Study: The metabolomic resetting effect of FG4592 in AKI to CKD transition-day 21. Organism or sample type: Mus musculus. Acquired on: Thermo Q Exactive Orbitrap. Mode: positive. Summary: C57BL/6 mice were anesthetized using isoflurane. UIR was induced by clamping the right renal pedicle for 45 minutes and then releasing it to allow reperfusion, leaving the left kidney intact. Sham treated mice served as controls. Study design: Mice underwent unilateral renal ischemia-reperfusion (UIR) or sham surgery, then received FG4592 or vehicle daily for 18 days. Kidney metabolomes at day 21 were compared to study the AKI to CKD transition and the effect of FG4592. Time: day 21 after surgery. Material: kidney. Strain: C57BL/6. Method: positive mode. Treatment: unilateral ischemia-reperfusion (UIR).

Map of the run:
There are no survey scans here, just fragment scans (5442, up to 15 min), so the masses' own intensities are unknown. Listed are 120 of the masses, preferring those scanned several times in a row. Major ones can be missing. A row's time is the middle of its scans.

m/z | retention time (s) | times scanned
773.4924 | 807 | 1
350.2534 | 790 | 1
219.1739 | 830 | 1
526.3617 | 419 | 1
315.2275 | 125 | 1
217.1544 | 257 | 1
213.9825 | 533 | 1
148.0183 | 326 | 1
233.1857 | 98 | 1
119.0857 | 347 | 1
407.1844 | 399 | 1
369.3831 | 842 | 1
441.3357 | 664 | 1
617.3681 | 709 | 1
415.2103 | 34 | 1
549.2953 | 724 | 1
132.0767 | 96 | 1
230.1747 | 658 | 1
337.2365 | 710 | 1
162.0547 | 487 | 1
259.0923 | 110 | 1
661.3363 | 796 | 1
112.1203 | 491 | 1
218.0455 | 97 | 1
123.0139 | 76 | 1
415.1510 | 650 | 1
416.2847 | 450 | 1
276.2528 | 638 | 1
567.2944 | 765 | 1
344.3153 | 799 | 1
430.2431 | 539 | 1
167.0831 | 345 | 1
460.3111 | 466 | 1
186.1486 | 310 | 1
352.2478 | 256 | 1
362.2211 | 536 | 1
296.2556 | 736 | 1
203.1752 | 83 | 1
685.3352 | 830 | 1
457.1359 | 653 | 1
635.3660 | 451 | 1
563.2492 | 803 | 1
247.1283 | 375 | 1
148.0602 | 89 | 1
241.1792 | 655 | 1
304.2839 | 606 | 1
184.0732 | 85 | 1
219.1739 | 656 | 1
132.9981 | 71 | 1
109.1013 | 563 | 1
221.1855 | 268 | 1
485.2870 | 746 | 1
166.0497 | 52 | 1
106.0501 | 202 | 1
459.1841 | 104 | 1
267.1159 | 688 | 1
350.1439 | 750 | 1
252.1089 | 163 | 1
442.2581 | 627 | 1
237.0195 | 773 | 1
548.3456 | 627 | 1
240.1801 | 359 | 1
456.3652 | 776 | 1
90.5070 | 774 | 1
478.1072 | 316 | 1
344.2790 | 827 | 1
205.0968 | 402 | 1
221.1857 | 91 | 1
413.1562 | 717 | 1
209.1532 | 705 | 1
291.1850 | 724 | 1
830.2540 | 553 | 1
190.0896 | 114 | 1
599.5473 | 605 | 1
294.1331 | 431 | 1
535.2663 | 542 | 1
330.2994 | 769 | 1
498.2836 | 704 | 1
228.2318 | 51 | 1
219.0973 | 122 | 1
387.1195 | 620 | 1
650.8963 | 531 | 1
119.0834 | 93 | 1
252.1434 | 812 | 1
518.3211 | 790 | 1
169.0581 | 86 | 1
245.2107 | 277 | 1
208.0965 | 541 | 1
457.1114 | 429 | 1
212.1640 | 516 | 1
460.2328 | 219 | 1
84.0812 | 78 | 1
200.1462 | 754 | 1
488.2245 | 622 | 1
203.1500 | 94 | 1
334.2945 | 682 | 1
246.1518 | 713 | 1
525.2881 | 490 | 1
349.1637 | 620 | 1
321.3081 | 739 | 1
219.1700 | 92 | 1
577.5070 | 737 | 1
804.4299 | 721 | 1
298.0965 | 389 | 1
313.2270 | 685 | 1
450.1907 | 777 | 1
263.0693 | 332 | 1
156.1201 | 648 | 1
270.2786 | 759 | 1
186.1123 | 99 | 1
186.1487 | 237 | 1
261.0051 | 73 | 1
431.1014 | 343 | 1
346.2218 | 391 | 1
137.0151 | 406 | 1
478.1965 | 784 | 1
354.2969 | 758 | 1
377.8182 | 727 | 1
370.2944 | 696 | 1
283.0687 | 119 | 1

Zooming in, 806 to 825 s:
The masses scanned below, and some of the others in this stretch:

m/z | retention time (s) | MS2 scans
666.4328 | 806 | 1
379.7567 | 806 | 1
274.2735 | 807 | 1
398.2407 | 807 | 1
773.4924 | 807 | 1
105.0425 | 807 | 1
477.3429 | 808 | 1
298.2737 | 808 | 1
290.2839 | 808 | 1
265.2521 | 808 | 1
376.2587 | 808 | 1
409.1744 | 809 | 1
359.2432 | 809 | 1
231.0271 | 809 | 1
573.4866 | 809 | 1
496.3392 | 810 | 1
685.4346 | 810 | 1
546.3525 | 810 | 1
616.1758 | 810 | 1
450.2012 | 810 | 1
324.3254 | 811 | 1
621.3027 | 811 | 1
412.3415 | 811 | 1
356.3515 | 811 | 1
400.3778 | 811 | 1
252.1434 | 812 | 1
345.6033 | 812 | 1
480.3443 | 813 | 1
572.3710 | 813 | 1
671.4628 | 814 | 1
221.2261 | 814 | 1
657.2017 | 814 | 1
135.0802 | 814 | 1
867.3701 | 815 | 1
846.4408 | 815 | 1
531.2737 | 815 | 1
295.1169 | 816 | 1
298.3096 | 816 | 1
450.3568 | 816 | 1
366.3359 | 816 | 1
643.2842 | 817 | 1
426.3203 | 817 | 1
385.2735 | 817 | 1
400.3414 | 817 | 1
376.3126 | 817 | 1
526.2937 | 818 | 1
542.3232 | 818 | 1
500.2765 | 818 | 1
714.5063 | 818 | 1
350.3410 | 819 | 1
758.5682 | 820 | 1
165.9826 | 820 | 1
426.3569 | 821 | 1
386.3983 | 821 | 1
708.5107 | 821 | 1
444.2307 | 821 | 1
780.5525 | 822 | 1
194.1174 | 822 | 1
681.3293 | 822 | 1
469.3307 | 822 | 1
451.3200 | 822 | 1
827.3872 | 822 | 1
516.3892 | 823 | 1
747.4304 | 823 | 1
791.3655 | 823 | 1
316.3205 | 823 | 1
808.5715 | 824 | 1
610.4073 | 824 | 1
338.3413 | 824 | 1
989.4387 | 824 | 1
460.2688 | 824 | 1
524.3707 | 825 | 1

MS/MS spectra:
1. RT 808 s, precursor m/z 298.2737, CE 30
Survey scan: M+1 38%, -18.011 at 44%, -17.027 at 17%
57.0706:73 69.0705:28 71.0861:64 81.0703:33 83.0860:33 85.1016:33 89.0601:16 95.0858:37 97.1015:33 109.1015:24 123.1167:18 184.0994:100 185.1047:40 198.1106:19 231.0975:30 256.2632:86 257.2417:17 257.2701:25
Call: Composition C18H36NO2+; not identified further.
Fragment ions:
57.0706 = C4H9+
69.0705 = C5H9+
71.0861 = C5H11+
81.0703 = C6H9+
83.0860 = C6H11+
85.1016 = C6H13+
95.0858 = C7H11+
97.1015 = C7H13+
109.1015 = C8H13+
123.1167 = C9H15+
256.2632 = C16H34NO+ (loss of C2H2O)

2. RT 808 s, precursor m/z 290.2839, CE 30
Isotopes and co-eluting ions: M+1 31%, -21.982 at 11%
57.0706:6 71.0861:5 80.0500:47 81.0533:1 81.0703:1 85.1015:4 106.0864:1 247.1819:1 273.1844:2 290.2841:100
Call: [M]+ of C20H36N; a weak lead is 1-pentadecylpyridin-1-ium, CCCCCCCCCCCCCCC[n+]1ccccc1 or something close to it. Likely class: Pyridines and derivatives.
Fragment ions:
57.0706 = C4H9+
71.0861 = C5H11+
80.0500 = C5H6N+
85.1015 = C6H13+
290.2841 = C20H36N+ (precursor)

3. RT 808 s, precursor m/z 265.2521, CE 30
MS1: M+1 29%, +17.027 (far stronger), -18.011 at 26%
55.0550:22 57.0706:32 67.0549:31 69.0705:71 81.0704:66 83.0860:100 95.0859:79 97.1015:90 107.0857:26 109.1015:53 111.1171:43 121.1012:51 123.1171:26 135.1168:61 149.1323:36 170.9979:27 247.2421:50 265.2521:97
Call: Composition C18H33O+; not identified further. Likely class: Fatty Acyls.
Fragment ions:
55.0550 = C4H7+
57.0706 = C4H9+
67.0549 = C5H7+
69.0705 = C5H9+
81.0704 = C6H9+
83.0860 = C6H11+
95.0859 = C7H11+
97.1015 = C7H13+
107.0857 = C8H11+
109.1015 = C8H13+
111.1171 = C8H15+
121.1012 = C9H13+
123.1171 = C9H15+
135.1168 = C10H15+
149.1323 = C11H17+
247.2421 = C18H31+ (loss of H2O)
265.2521 = C18H33O+ (precursor)

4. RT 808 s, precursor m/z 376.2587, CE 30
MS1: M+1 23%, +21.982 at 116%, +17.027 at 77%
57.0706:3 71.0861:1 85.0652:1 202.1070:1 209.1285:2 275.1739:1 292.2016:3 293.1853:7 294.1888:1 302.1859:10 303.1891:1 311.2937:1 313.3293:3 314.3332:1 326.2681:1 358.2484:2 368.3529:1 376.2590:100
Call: Likely CC(C)(C)C(=O)Nc1cc(NC(=O)C(C)(C)C)cc(NC(=O)C(C)(C)C)c1 (C21H33N3O3, [M+H]+).

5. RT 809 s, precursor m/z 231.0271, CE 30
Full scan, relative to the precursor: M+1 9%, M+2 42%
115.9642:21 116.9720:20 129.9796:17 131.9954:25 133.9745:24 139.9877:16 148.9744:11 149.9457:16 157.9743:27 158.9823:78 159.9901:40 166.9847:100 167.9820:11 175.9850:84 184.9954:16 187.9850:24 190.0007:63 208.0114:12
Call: Likely inorganic or metal-containing ion.

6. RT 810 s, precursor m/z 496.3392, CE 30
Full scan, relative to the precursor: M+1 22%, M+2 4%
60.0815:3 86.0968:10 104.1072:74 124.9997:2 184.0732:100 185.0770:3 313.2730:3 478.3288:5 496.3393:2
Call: Lipid: LPC 16:0 (C24H50NO7P, [M+H]+).
Fragment ions:
86.0968 = C5H12N+
104.1072 = C5H14NO+
184.0732 = C5H15NO4P+
478.3288 = C24H49NO6P+ (loss of H2O)
496.3393 = C24H51NO7P+ (precursor)

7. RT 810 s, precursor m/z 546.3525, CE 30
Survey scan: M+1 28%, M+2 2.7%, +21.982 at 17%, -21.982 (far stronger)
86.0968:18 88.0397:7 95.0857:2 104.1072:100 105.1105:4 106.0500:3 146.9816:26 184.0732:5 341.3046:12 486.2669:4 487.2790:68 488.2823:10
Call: Likely formula C26H54NO7P ([M+Na]+, ion C26H54NNaO7P+). Likely class: Glycerophospholipids.
Fragment ions:
86.0968 = C5H12N+
88.0397 = C3H6NO2+
104.1072 = C5H14NO+
146.9816 = C2H5NaO4P+
487.2790 = C23H45NaO7P+ (loss of C3H9N)

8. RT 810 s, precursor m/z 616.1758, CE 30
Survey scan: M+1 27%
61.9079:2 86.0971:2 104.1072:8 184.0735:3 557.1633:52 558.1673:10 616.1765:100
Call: Small ions: 104.1072 C5H14NO+. Candidate ion formulas, none certain: C35H29F3NO4S+, score 0.20. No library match.

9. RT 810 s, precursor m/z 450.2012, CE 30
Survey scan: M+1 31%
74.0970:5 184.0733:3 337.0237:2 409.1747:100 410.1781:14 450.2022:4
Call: Small ions: 74.0970 C4H12N+. No formula scored well. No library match.

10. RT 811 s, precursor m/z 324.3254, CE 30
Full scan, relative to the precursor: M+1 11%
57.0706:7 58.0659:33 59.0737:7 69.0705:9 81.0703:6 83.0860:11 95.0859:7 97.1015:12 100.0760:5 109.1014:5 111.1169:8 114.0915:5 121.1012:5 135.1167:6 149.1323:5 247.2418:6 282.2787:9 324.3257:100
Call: Best ion formula, uncertain: C21H42NO+.
Fragment ions:
57.0706 = C4H9+
58.0659 = C3H8N+
69.0705 = C5H9+
81.0703 = C6H9+
83.0860 = C6H11+
95.0859 = C7H11+
97.1015 = C7H13+
100.0760 = C5H10NO+
109.1014 = C8H13+
111.1169 = C8H15+
114.0915 = C6H12NO+
121.1012 = C9H13+
135.1167 = C10H15+
149.1323 = C11H17+
247.2418 = C18H31+
324.3257 = C21H42NO+ (precursor)

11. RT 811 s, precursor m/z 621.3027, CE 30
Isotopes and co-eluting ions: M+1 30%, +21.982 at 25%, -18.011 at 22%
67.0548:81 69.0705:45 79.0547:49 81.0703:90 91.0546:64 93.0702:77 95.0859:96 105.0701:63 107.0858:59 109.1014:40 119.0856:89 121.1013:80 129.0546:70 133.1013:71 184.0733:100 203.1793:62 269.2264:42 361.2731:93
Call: Small ions: 133.1013 C10H13+, 129.0546 C6H9O3+, 121.1013 C9H13+, 119.0856 C9H11+, 109.1014 C8H13+, 107.0858 C8H11+, 105.0701 C8H9+, 95.0859 C7H11+, 93.0702 C7H9+, 91.0546 C7H7+, 81.0703 C6H9+, 79.0547 C6H7+, 69.0705 C5H9+, 67.0548 C5H7+. No formula scored well. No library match.

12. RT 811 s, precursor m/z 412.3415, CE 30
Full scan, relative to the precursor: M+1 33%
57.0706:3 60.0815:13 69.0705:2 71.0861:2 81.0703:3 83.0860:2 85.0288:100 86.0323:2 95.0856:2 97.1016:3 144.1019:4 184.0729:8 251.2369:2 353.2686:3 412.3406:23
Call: CAR 17:1, C24H45NO4, [M+H]+; acylcarnitine by its class-specific fragments.
Fragment ions:
60.0815 = C3H10N+
85.0288 = C4H5O2+
412.3406 = C24H46NO4+ (precursor)

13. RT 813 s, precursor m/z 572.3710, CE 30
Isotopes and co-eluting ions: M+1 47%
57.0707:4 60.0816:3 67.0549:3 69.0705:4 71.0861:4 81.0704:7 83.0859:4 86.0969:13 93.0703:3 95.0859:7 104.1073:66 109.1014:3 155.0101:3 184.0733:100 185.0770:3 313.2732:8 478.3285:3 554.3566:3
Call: lysophosphatidylcholine; LPC 22:4; C30H54NO7P; [M+H]+.
Fragment ions:
71.0861 = C5H11+
81.0704 = C6H9+
86.0969 = C5H12N+
95.0859 = C7H11+
104.1073 = C5H14NO+
184.0733 = C5H15NO4P+

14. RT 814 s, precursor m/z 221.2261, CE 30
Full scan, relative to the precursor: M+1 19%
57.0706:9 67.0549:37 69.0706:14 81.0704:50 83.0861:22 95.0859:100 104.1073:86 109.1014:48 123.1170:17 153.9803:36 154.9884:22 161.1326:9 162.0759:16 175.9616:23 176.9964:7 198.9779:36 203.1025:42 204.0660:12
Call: Composition C16H29+; not identified further.
Fragment ions:
57.0706 = C4H9+
67.0549 = C5H7+
69.0706 = C5H9+
81.0704 = C6H9+
83.0861 = C6H11+
95.0859 = C7H11+
109.1014 = C8H13+
123.1170 = C9H15+ (loss of C7H14)

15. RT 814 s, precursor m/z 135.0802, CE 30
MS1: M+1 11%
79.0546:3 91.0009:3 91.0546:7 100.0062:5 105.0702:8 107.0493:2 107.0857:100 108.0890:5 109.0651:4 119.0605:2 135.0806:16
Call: Composition C9H11O+; not identified further. Likely class: Benzene and substituted derivatives.
Fragment ions:
91.0546 = C7H7+ (loss of C2H4O)
105.0702 = C8H9+ (loss of CH2O)
107.0857 = C8H11+ (loss of CO)
109.0651 = C7H9O+ (loss of C2H2)
135.0806 = C9H11O+ (precursor)

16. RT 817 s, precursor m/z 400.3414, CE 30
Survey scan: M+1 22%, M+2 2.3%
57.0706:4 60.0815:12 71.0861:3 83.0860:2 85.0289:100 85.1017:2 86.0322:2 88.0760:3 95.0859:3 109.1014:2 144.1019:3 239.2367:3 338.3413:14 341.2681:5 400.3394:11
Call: Composition C23H46NO4+; not identified further. Likely class: Fatty Acyls.
Fragment ions:
60.0815 = C3H10N+
85.0289 = C4H5O2+
400.3394 = C23H46NO4+ (precursor)

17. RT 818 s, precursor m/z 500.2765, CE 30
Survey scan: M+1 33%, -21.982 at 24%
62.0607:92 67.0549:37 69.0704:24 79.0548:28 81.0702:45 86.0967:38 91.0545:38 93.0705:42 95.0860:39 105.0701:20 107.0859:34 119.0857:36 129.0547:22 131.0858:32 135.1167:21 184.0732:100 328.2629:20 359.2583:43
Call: Composition C25H43NO7P+; not identified further. Likely class: Glycerophospholipids.
Fragment ions:
62.0607 = C2H8NO+
67.0549 = C5H7+
69.0704 = C5H9+
79.0548 = C6H7+
81.0702 = C6H9+
86.0967 = C5H12N+
91.0545 = C7H7+
93.0705 = C7H9+
95.0860 = C7H11+
105.0701 = C8H9+
107.0859 = C8H11+
119.0857 = C9H11+
129.0547 = C6H9O3+
131.0858 = C10H11+
135.1167 = C10H15+
184.0732 = C5H15NO4P+
359.2583 = C23H35O3+

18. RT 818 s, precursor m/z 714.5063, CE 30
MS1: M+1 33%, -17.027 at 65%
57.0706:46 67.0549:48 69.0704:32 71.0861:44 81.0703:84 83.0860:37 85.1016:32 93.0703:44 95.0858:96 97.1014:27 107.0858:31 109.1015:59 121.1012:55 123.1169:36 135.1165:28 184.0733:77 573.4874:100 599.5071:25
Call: Composition C39H73NO8P+; not identified further. Likely class: Glycerophospholipids.
Fragment ions:
57.0706 = C4H9+
67.0549 = C5H7+
69.0704 = C5H9+
71.0861 = C5H11+
81.0703 = C6H9+
83.0860 = C6H11+
85.1016 = C6H13+
93.0703 = C7H9+
95.0858 = C7H11+
97.1014 = C7H13+
107.0858 = C8H11+
109.1015 = C8H13+
121.1012 = C9H13+
123.1169 = C9H15+
135.1165 = C10H15+
184.0733 = C5H15NO4P+
573.4874 = C37H65O4+

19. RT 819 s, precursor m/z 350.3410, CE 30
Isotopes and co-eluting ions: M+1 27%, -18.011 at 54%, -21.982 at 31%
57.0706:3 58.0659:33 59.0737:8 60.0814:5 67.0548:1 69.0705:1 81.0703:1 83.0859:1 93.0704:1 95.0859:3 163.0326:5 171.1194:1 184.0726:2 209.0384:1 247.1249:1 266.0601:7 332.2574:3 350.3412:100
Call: Composition C23H44NO+; not identified further.
Fragment ions:
57.0706 = C4H9+
58.0659 = C3H8N+
60.0814 = C3H10N+
81.0703 = C6H9+
83.0859 = C6H11+
93.0704 = C7H9+
95.0859 = C7H11+
350.3412 = C23H44NO+ (precursor)

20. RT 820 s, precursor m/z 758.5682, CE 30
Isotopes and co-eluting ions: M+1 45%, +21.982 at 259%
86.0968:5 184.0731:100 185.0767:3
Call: PC 34:2, C42H80NO8P, [M+H]+; phosphatidylcholine by its class-specific fragments.
Fragment ions:
86.0968 = C5H12N+
184.0731 = C5H15NO4P+

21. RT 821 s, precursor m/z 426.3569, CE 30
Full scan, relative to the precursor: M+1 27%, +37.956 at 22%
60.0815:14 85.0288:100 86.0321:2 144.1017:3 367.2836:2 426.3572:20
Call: Composition C25H48NO4+; not identified further. Likely class: Fatty Acyls.
Fragment ions:
60.0815 = C3H10N+
85.0288 = C4H5O2+
426.3572 = C25H48NO4+ (precursor)

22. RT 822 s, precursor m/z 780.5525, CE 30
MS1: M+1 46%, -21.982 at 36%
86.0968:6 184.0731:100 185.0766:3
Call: Fragments are those of a phosphatidylcholine. Mass fits PC 36:5, C44H78NO8P, as [M+H]+.
Fragment ions:
86.0968 = C5H12N+
184.0731 = C5H15NO4P+

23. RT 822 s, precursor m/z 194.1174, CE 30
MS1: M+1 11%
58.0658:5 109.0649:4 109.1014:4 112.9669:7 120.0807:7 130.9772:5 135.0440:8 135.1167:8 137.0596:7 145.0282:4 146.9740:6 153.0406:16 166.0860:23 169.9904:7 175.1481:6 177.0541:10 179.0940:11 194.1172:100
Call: Composition C11H16NO2+; not identified further.
Fragment ions:
58.0658 = C3H8N+
109.0649 = C7H9O+ (loss of C4H7NO)
109.1014 = C8H13+ (loss of C3H3NO2)
120.0807 = C8H10N+ (loss of C3H6O2)
135.0440 = C8H7O2+ (loss of C3H9N)
135.1167 = C10H15+ (loss of CHNO2)
137.0596 = C8H9O2+ (loss of C3H7N)
166.0860 = C9H12NO2+ (loss of C2H4)
179.0940 = C10H13NO2+•
194.1172 = C11H16NO2+ (precursor)

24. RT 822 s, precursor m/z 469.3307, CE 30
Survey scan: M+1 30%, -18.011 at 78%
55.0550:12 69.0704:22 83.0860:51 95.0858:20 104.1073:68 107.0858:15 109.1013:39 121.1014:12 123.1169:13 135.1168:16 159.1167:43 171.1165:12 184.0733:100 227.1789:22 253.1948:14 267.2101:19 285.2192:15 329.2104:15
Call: Small ions: 159.1167 C12H15+, 135.1168 C10H15+, 123.1169 C9H15+, 121.1014 C9H13+, 109.1013 C8H13+, 107.0858 C8H11+, 104.1073 C5H14NO+, 95.0858 C7H11+, 83.0860 C6H11+, 69.0704 C5H9+. No formula scored well. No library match.

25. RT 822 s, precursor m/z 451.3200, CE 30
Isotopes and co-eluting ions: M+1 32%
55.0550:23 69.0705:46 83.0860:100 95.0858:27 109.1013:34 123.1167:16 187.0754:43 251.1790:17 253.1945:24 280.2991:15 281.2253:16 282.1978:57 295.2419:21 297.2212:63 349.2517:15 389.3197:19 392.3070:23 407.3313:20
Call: Composition C30H43O3+; not identified further.
Fragment ions:
55.0550 = C4H7+
69.0705 = C5H9+
83.0860 = C6H11+
95.0858 = C7H11+
109.1013 = C8H13+
123.1167 = C9H15+
187.0754 = C12H11O2+
251.1790 = C19H23+
282.1978 = C20H26O+•
295.2419 = C22H31+
297.2212 = C21H29O+
392.3070 = C28H40O+•
407.3313 = C29H43O+ (loss of CO2)

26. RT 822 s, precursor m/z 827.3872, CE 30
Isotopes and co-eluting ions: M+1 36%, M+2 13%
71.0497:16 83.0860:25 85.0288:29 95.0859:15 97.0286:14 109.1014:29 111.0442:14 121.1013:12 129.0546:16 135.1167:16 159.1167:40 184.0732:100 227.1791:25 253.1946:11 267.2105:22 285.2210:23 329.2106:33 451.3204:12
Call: Small ions: 159.1167 C12H15+, 135.1167 C10H15+, 129.0546 C6H9O3+, 121.1013 C9H13+, 111.0442 C6H7O2+, 109.1014 C8H13+, 97.0286 C5H5O2+, 95.0859 C7H11+, 85.0288 C4H5O2+, 83.0860 C6H11+, 71.0497 C4H7O+. No formula scored well. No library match.

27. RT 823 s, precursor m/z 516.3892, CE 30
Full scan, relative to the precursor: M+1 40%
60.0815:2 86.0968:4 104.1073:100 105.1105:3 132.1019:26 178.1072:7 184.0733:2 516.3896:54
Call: [M+H]+ of C28H53NO7; a weak lead is LDGCC 18:1, CCCCCCCCC=CCCCCCCCC(=O)OCC(O)COC(OCC[N+](C)(C)C)C(=O)[O-] or something close to it.
Fragment ions:
104.1073 = C5H14NO+
132.1019 = C6H14NO2+
178.1072 = C7H16NO4+
516.3896 = C28H54NO7+ (precursor)

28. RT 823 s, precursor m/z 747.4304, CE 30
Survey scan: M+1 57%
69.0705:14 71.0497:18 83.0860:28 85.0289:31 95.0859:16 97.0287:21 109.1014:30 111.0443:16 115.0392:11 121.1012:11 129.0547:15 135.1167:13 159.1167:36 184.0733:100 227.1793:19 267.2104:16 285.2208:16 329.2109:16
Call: Candidate ion formulas, none certain: C41H63O12+, score 0.80. The first would be C41H62O12 as [M+H]+. Assuming C41H63O12+: assigned ions: 329.2109 C21H29O3+, 267.2104 C20H27+, 227.1793 C17H23+, 159.1167 C12H15+, 135.1167 C10H15+, 129.0547 C6H9O3+, 121.1012 C9H13+, 115.0392 C5H7O3+, 111.0443 C6H7O2+, 109.1014 C8H13+, 97.0287 C5H5O2+, 95.0859 C7H11+, 85.0289 C4H5O2+, 83.0860 C6H11+, 71.0497 C4H7O+, 69.0705 C5H9+. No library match.

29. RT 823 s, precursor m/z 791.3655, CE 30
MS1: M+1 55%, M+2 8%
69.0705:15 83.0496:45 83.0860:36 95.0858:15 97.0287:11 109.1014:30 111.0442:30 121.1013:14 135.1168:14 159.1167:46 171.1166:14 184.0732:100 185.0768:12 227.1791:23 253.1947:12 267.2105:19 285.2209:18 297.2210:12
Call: Small ions: 159.1167 C12H15+, 135.1168 C10H15+, 121.1013 C9H13+, 111.0442 C6H7O2+, 109.1014 C8H13+, 97.0287 C5H5O2+, 95.0858 C7H11+, 83.0860 C6H11+, 83.0496 C5H7O+, 69.0705 C5H9+. No formula scored well. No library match.

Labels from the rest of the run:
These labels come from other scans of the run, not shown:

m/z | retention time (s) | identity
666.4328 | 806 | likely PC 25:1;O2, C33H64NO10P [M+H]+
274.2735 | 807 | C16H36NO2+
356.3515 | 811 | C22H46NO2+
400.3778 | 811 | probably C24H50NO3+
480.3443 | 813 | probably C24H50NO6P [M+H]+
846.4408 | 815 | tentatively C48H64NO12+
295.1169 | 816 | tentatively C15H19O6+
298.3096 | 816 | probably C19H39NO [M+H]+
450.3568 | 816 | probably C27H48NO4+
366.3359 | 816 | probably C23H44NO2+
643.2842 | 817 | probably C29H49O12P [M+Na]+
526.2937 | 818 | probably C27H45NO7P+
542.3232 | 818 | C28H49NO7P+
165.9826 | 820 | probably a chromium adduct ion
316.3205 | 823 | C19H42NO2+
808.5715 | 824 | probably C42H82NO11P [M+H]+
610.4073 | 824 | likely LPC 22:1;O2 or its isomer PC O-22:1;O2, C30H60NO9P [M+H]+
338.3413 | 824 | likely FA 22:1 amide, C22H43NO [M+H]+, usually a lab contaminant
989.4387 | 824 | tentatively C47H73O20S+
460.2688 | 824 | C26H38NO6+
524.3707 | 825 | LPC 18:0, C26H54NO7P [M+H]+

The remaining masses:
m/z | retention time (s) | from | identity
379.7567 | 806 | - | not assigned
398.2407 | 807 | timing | probably [M+Na]+ of the molecule that gives 376.2587 (C21H33N3O3), usually a lab contaminant
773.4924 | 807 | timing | probably [2M+Na]+ of the molecule that gives 376.2587 (C21H33N3O3), usually a lab contaminant
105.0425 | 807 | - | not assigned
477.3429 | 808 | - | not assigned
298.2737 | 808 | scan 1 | C18H36NO2+
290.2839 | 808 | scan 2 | tentatively 1-pentadecylpyridin-1-ium or an isomer, C20H36N [M]+
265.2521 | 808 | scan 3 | C18H33O+
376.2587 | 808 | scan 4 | likely CC(C)(C)C(=O)Nc1cc(NC(=O)C(C)(C)C)cc(NC(=O)C(C)(C)C)c1, C21H33N3O3 [M+H]+, usually a lab contaminant
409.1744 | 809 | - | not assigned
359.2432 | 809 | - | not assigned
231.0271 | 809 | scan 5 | probably an inorganic or metal-containing ion
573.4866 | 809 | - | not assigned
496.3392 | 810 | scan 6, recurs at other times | LPC 16:0, C24H50NO7P [M+H]+ (perhaps background, or a peak's tail)
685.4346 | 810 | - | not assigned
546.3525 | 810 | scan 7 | probably C26H54NO7P [M+Na]+
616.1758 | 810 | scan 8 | not assigned
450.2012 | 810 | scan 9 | not assigned
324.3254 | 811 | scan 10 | tentatively C21H42NO+
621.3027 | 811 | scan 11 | not assigned
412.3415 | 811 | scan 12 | CAR 17:1, C24H45NO4 [M+H]+
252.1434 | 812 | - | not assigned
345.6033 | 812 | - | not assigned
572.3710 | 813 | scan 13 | LPC 22:4, C30H54NO7P [M+H]+
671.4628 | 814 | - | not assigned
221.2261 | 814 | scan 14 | C16H29+
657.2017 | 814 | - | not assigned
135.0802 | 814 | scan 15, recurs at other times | C9H11O+ (perhaps background, or a peak's tail)
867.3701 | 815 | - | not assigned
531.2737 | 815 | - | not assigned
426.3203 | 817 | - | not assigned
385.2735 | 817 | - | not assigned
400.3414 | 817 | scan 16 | C23H46NO4+
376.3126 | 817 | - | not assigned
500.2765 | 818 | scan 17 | C25H43NO7P+
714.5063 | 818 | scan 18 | C39H73NO8P+
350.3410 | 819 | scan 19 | C23H44NO+
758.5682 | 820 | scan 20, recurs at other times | PC 34:2, C42H80NO8P [M+H]+ (perhaps background, or a peak's tail)
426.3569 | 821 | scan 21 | C25H48NO4+
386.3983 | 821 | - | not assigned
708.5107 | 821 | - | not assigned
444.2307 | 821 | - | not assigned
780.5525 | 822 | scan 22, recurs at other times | PC 36:5, C44H78NO8P [M+H]+ (perhaps background, or a peak's tail)
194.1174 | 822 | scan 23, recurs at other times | C11H16NO2+ (perhaps background, or a peak's tail)
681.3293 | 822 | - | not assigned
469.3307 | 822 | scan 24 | not assigned
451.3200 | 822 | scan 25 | C30H43O3+
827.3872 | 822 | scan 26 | not assigned
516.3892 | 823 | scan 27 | tentatively LDGCC 18:1 or an isomer, C28H53NO7 [M+H]+
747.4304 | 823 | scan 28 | not assigned
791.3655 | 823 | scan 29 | not assigned

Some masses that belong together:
- At 808 s, 3 masses probably come from one molecule, likely CC(C)(C)C(=O)Nc1cc(NC(=O)C(C)(C)C)cc(NC(=O)C(C)(C)C)c1 (C21H33N3O3), usually a lab contaminant: 376.2587 [M+H]+, 398.2407 [M+Na]+ and 773.4924 [2M+Na]+.